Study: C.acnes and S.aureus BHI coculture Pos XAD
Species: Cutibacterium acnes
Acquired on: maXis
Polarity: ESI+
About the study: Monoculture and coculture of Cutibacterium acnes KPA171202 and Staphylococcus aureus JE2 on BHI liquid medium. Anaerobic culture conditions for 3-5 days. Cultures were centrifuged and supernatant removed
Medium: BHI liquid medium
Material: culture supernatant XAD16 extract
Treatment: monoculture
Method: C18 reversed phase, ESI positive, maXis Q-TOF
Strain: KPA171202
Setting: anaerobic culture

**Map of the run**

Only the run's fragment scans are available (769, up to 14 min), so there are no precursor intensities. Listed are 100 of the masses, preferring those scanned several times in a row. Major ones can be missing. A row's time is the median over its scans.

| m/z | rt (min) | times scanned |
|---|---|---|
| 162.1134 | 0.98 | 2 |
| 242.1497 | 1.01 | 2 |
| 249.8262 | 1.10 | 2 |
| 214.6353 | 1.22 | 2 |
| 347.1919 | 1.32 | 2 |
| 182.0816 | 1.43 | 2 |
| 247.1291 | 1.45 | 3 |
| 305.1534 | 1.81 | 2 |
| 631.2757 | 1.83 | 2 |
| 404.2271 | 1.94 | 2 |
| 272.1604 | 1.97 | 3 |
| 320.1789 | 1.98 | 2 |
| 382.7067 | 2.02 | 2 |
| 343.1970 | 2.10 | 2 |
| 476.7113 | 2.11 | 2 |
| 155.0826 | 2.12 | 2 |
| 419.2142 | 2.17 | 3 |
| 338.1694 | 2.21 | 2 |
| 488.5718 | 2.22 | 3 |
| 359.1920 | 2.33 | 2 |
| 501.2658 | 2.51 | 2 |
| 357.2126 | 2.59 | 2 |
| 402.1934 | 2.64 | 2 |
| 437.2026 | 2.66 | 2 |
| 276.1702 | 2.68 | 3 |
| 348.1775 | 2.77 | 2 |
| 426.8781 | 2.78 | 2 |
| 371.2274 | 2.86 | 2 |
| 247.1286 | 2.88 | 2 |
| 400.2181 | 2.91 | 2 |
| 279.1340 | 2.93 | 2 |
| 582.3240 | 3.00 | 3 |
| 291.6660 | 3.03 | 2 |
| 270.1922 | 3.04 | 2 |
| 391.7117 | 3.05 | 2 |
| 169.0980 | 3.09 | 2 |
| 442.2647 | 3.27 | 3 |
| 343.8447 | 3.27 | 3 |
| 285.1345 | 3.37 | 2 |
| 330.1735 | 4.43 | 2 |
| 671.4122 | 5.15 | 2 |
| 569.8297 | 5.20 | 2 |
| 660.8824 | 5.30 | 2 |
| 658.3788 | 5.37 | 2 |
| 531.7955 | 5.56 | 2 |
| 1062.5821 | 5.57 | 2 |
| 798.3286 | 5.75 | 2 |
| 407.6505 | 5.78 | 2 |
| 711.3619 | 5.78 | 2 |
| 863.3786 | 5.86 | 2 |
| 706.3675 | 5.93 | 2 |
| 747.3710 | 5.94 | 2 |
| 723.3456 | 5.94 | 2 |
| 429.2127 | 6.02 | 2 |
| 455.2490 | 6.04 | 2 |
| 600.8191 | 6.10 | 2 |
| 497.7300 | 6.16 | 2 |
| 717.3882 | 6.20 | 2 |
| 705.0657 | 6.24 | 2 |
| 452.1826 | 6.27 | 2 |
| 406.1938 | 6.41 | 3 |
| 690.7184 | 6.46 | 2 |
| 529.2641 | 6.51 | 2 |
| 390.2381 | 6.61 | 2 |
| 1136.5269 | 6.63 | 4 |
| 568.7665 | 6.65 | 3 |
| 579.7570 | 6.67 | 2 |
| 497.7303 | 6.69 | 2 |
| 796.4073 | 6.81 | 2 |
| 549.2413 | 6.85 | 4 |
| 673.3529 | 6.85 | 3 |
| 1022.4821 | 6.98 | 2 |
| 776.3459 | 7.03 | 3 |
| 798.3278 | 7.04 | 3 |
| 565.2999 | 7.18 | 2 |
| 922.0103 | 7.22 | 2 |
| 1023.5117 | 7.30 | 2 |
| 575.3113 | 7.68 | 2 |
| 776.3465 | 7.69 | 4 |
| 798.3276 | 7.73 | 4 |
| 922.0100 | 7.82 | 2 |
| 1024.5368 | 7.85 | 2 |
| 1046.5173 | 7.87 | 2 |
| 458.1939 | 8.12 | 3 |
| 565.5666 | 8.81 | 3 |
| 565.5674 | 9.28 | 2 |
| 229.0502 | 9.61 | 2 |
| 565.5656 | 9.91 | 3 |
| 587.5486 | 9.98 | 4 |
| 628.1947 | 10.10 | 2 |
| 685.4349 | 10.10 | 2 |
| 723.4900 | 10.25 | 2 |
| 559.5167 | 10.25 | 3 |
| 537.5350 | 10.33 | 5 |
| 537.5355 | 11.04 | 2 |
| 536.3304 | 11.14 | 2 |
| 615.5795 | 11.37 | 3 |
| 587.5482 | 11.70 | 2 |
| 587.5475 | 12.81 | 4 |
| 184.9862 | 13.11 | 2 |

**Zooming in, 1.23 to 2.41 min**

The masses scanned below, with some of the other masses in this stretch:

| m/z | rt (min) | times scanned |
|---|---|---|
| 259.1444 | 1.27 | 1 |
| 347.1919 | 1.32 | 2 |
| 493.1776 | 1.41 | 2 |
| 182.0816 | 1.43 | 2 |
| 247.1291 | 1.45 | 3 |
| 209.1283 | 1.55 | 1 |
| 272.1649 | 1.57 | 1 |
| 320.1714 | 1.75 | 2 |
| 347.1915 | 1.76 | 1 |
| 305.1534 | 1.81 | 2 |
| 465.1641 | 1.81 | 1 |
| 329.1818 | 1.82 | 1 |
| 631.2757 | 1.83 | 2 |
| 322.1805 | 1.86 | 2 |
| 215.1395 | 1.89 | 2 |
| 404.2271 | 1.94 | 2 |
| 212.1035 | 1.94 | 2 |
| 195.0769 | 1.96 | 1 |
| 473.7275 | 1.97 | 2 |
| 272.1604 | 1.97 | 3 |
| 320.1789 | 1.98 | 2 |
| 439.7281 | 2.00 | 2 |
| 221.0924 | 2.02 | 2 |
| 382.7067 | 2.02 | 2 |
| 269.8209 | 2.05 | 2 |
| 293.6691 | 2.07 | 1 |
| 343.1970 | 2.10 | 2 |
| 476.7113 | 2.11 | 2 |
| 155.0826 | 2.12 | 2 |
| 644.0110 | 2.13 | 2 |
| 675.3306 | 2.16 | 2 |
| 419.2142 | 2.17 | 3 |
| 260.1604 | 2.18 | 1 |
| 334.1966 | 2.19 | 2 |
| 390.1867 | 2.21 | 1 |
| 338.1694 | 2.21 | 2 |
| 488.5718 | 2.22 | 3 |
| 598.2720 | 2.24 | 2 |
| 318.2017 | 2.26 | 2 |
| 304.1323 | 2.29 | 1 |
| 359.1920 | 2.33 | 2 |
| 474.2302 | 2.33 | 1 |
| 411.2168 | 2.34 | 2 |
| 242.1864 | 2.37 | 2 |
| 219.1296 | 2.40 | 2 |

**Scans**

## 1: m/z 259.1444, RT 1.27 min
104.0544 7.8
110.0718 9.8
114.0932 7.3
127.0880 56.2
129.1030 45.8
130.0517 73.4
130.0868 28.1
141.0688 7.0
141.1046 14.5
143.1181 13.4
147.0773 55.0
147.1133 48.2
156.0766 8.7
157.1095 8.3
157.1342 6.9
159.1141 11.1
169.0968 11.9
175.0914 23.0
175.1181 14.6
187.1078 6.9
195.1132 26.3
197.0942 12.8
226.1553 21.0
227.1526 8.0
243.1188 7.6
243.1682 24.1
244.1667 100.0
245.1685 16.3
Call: Small ions: 141.0688 C11H9+.

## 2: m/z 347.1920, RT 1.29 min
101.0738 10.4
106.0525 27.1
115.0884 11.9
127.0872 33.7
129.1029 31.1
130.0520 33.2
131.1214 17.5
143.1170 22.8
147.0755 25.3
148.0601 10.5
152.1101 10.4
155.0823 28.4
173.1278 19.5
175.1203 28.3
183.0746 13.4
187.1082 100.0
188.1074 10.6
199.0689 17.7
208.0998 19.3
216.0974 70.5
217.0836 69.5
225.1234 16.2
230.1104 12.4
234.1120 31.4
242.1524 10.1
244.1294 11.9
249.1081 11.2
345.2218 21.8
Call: C14H27N4O6+; most likely C14H26N4O6 as [M+H]+. No structure assigned.
Assigned peaks: m/z 106.0525 C6H6N2+•; m/z 127.0872 C6H11N2O+; m/z 130.0520 C8H6N2+•; m/z 143.1170 C7H15N2O+; m/z 147.0755 C5H11N2O3+; m/z 148.0601 C5H10NO4+; m/z 173.1278 C8H17N2O2+; m/z 183.0746 C8H11N2O3+; m/z 187.1082 C8H15N2O3+; m/z 188.1074 C12H14NO+; m/z 216.0974 C8H14N3O4+; m/z 217.0836 C11H11N3O2+•; m/z 225.1234 C11H17N2O3+; m/z 234.1120 C13H16NO3+; m/z 249.1081 C9H17N2O6+ (loss of C5H10N2)
Candidates for C14H26N4O6 [M+H]+, with the chance of each: Leu-Gln-Ser, CC(C)CC(N)C(=O)NC(CCC(N)=O)C(=O)NC(CO)C(=O)O (0.08); Ile-Gln-Ser, CCC(C)C(N)C(=O)NC(CCC(N)=O)C(=O)NC(CO)C(=O)O (0.07); not listed (0.85)

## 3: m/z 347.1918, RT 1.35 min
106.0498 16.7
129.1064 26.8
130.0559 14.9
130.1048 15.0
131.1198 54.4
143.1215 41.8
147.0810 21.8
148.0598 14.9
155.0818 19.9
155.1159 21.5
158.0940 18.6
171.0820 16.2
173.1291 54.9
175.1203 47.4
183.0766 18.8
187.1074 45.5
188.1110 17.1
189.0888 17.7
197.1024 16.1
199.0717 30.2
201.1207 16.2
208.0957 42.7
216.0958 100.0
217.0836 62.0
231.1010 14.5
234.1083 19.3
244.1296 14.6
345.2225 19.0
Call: C14H27N4O6+; most likely C14H26N4O6 as [M+H]+. No structure assigned. This scan alone may not settle the call.
Assigned peaks: m/z 106.0498 C3H8NO3+; m/z 148.0598 C5H10NO4+; m/z 155.0818 C7H11N2O2+; m/z 183.0766 C8H11N2O3+; m/z 187.1074 C8H15N2O3+; m/z 189.0888 C10H11N3O+•; m/z 199.0717 C8H11N2O4+; m/z 208.0957 C11H14NO3+; m/z 216.0958 C8H14N3O4+; m/z 217.0836 C11H11N3O2+•; m/z 231.1010 C12H13N3O2+•; m/z 234.1083 C8H16N3O5+
Candidates for C14H26N4O6 [M+H]+, with the chance of each: Ile-Gln-Ser, CCC(C)C(N)C(=O)NC(CCC(N)=O)C(=O)NC(CO)C(=O)O (0.07); Leu-Gln-Ser, CC(C)CC(N)C(=O)NC(CCC(N)=O)C(=O)NC(CO)C(=O)O (0.05); not listed (0.88)

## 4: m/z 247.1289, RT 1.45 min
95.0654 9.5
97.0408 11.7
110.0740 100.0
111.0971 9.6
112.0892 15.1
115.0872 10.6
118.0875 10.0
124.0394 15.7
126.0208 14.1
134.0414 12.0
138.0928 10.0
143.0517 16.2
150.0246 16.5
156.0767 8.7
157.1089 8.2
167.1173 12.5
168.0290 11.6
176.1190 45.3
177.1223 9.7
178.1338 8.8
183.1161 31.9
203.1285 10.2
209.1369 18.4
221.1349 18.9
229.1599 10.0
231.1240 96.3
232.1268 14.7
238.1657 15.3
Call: Ion formula probably C10H19N2O5+. This scan alone may not settle the call. Some main peaks are unassigned, so the spectrum may be mixed.

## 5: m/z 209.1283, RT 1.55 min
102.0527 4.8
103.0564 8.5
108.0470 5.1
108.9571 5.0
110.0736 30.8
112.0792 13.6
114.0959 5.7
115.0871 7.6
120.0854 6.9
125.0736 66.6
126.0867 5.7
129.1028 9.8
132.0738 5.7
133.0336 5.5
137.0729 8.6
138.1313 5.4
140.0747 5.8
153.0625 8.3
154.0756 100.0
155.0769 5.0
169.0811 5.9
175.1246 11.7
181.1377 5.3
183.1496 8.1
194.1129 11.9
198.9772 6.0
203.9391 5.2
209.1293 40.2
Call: Ion formula probably C11H17N2O2+. Some main peaks are unassigned, so the spectrum may be mixed.

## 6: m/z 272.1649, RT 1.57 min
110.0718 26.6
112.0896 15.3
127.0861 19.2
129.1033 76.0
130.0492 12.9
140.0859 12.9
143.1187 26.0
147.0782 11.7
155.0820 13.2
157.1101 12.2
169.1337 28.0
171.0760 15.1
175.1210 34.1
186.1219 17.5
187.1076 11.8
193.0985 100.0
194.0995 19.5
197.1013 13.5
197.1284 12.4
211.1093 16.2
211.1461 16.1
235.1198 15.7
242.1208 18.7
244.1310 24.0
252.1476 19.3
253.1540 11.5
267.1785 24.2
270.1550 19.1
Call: Unassigned.

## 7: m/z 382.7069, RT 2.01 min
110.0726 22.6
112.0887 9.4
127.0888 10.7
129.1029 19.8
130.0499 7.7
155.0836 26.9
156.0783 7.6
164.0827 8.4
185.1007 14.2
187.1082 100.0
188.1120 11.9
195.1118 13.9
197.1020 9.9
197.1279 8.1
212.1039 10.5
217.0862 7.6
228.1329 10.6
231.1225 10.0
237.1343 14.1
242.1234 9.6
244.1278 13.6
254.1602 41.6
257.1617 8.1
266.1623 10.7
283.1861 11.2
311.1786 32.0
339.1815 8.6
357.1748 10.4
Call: Small ions: 130.0499 C5H8NO3+.

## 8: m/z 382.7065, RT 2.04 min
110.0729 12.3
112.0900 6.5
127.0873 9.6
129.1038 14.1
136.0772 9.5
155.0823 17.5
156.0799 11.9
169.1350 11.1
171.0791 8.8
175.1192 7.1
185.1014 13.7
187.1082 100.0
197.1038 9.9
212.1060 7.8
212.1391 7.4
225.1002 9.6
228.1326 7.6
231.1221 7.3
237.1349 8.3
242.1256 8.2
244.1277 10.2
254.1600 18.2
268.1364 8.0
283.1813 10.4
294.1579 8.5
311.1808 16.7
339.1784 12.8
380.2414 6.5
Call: Small ions: 156.0799 C11H10N+.

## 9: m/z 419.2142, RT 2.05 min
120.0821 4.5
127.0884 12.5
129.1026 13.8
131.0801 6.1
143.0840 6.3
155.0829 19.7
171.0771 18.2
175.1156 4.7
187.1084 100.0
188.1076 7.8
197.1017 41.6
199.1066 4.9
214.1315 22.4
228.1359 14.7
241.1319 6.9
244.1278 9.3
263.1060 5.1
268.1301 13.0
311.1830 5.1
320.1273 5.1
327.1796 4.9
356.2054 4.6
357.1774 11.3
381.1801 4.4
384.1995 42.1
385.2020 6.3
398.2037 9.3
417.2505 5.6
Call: Small ions: 131.0801 C5H11N2O2+, 129.1026 C6H13N2O+.

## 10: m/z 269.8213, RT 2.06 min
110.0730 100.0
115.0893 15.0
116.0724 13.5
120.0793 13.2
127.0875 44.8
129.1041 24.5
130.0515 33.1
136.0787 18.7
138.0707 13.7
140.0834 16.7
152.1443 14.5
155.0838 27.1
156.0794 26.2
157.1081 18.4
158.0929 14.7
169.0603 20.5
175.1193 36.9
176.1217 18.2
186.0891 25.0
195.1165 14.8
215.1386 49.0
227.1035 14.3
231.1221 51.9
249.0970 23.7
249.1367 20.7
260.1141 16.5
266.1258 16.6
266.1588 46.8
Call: Not annotated.

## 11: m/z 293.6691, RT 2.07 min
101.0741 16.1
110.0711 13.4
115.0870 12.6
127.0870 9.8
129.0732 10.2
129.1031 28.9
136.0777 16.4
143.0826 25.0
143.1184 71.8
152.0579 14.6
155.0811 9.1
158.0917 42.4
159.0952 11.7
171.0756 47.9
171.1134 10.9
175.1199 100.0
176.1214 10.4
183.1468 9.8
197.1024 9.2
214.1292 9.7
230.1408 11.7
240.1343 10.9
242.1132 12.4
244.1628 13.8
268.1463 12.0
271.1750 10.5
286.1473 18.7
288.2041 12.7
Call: No confident match or formula.

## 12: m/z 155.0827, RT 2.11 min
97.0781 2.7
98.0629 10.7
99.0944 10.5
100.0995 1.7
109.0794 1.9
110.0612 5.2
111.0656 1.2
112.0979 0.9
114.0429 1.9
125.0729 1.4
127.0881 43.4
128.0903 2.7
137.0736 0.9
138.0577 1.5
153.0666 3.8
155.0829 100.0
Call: Losses from the precursor: CO to 127.0881, CH3NO to 110.0612.

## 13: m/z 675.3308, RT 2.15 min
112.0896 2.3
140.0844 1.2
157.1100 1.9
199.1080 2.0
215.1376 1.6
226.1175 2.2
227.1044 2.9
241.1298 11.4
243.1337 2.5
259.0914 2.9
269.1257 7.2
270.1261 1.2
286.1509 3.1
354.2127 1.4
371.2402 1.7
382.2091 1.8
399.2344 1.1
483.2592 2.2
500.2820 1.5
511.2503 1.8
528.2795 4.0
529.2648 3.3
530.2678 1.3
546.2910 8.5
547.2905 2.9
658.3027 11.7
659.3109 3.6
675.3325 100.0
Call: C27H47N8O12+; most likely C27H46N8O12 as [M+H]+. No structure assigned. Likely class: Polypeptides.
Assigned peaks: m/z 199.1080 C9H15N2O3+; m/z 215.1376 C10H19N2O3+; m/z 226.1175 C10H16N3O3+; m/z 269.1257 C12H13N8+; m/z 286.1509 C11H20N5O4+; m/z 547.2905 C19H43N6O12+; m/z 658.3027 C27H44N7O12+ (loss of NH3); m/z 659.3109 C27H45N7O12+•; m/z 675.3325 C27H47N8O12+ precursor
Candidates for C27H46N8O12 [M+H]+, with the chance of each: CC(C)CC(NC(=O)C(CCC(=O)O)NC(=O)C(N)CCCN=C(N)N)C(=O)NC(CCC(=O)O)C(=O)NC(CCC(=O)O)C(=O)O (0.16); CCC(C)C(NC(=O)C(CCC(=O)O)NC(=O)C(N)CCCNC(=N)N)C(=O)NC(CCC(=O)O)C(=O)NC(CCC(=O)O)C(=O)O (in silico) (0.05); not listed (0.79)

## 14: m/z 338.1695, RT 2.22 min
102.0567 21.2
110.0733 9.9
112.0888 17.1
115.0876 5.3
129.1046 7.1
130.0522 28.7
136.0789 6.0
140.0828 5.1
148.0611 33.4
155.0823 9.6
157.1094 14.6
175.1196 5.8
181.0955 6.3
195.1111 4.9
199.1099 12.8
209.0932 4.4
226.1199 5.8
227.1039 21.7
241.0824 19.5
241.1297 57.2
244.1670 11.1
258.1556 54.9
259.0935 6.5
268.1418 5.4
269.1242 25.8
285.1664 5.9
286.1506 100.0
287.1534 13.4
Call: Ion formula probably C16H24N3O5+. The call may need more than this one scan.
Assigned peaks: m/z 130.0522 C8H6N2+•; m/z 181.0955 C9H13N2O2+; m/z 195.1111 C10H15N2O2+; m/z 227.1039 C13H13N3O+•; m/z 241.0824 C10H13N2O5+ (loss of C6H11N); m/z 241.1297 C12H19NO4+•; m/z 269.1242 C13H19NO5+•; m/z 286.1506 C13H22N2O5+•
Candidates for C16H23N3O5 [M+H]+, with the chance of each: Val-Gly-Tyr, CC(C)C(N)C(=O)NCC(=O)NC(Cc1ccc(O)cc1)C(=O)O (0.21); not listed (0.79)

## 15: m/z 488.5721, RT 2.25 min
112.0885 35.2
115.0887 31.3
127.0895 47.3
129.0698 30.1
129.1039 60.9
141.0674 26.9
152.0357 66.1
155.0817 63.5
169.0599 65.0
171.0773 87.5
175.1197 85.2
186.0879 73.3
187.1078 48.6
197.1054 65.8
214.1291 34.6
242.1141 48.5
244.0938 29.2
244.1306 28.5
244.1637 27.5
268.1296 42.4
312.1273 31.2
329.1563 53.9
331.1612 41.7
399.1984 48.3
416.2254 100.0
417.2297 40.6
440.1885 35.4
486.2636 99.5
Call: Small ions: 169.0599 C7H9N2O3+, 129.0698 C10H9+.

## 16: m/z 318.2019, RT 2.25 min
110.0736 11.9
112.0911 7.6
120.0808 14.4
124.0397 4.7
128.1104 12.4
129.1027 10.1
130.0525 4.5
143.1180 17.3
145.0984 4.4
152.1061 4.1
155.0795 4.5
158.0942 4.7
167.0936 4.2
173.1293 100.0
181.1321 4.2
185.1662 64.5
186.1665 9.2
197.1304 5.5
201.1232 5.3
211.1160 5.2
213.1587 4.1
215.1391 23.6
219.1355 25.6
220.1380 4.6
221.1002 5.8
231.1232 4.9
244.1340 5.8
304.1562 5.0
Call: Composition C14H28N3O5+; not identified further. This scan alone may not settle the call.

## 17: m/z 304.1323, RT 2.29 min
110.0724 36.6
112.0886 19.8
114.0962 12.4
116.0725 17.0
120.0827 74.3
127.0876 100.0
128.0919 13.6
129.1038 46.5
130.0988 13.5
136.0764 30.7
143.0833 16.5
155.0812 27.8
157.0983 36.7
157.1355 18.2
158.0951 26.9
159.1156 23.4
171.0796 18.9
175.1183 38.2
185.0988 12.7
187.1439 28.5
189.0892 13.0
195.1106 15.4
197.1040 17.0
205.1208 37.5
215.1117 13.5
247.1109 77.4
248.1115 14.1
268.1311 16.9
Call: Small ions: 158.0951 C11H12N+.

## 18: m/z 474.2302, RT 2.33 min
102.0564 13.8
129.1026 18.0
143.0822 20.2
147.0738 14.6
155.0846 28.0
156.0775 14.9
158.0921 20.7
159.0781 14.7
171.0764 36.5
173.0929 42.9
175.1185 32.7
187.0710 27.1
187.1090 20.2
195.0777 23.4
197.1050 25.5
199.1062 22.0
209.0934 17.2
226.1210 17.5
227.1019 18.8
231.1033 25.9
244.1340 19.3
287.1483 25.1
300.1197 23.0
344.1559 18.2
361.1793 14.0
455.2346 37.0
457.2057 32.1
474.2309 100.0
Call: Small ions: 155.0846 C12H11+, 129.1026 C6H13N2O+.

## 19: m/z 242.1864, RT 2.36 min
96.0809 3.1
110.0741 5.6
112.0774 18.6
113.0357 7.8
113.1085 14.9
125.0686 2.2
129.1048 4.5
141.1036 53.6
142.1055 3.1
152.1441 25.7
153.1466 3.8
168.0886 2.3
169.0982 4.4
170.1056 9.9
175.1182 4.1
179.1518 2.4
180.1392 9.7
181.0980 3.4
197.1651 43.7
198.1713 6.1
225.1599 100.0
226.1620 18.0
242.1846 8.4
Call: Ion formula probably C12H24N3O2+. This scan alone may not settle the call.
Assigned peaks: m/z 197.1651 C11H21N2O+ (loss of CH3NO); m/z 225.1599 C12H21N2O2+ (loss of NH3); m/z 242.1846 C12H24N3O2+ precursor
Candidates for C12H23N3O2 [M+H]+, with the chance of each: 3-(4-aminobutyl)-6-(2-methylpropyl)piperazine-2,5-dione, CC(C)CC1NC(=O)C(CCCCN)NC1=O (0.29); 3-(4-aminobutyl)-6-[(2S)-butan-2-yl]piperazine-2,5-dione, CCC(C)C1NC(=O)C(CCCCN)NC1=O (in silico) (0.07); not listed (0.64)

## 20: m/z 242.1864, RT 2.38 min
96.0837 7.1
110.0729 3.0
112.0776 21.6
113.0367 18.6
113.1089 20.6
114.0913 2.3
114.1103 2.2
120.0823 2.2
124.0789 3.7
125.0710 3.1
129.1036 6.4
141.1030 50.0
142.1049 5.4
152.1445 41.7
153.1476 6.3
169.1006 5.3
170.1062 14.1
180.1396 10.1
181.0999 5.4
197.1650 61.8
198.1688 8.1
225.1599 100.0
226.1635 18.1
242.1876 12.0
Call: Composition C12H24N3O2+; not identified further. This scan alone may not settle the call.

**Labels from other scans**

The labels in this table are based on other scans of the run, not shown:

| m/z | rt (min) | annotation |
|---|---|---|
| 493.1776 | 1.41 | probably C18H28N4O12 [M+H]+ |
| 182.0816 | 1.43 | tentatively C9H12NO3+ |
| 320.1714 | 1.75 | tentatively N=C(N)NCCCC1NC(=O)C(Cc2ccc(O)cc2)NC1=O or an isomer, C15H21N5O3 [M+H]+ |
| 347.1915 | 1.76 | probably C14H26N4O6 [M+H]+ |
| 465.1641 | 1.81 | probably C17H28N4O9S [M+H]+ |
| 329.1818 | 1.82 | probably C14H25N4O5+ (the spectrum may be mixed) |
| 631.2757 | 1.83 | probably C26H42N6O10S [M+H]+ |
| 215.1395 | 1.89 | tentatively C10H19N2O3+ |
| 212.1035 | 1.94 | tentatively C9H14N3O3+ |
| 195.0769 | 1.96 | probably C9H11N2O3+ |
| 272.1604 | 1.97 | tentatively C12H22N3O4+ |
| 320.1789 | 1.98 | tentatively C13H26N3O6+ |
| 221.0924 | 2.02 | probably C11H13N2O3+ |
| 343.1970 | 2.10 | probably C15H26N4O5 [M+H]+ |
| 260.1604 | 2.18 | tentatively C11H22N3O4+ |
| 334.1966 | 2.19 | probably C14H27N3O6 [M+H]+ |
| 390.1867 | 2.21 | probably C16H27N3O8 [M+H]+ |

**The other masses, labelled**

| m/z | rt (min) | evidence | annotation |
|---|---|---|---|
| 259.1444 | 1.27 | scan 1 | no label |
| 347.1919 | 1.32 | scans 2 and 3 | probably C14H26N4O6 [M+H]+ |
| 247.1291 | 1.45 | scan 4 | tentatively C10H19N2O5+ (the spectrum may be mixed) |
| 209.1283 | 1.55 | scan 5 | tentatively C11H17N2O2+ (the spectrum may be mixed) |
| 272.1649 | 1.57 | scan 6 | no label |
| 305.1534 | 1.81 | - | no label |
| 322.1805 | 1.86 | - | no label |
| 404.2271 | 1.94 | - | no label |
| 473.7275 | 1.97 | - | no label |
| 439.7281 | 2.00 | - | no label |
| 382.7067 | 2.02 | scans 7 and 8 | no label |
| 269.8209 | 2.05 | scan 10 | no label |
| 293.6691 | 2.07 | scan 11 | no label |
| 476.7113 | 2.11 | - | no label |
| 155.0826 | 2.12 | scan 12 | no label |
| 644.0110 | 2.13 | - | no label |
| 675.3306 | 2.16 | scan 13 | probably C27H46N8O12 [M+H]+ |
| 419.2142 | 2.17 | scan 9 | no label |
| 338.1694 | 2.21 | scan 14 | tentatively C16H24N3O5+ |
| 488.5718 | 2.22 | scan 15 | no label |
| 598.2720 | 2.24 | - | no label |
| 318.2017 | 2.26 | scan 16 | probably C14H28N3O5+ |
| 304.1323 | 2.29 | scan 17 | no label |
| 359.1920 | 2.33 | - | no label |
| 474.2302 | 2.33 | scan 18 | no label |
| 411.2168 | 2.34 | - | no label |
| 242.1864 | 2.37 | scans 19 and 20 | tentatively C12H24N3O2+ |
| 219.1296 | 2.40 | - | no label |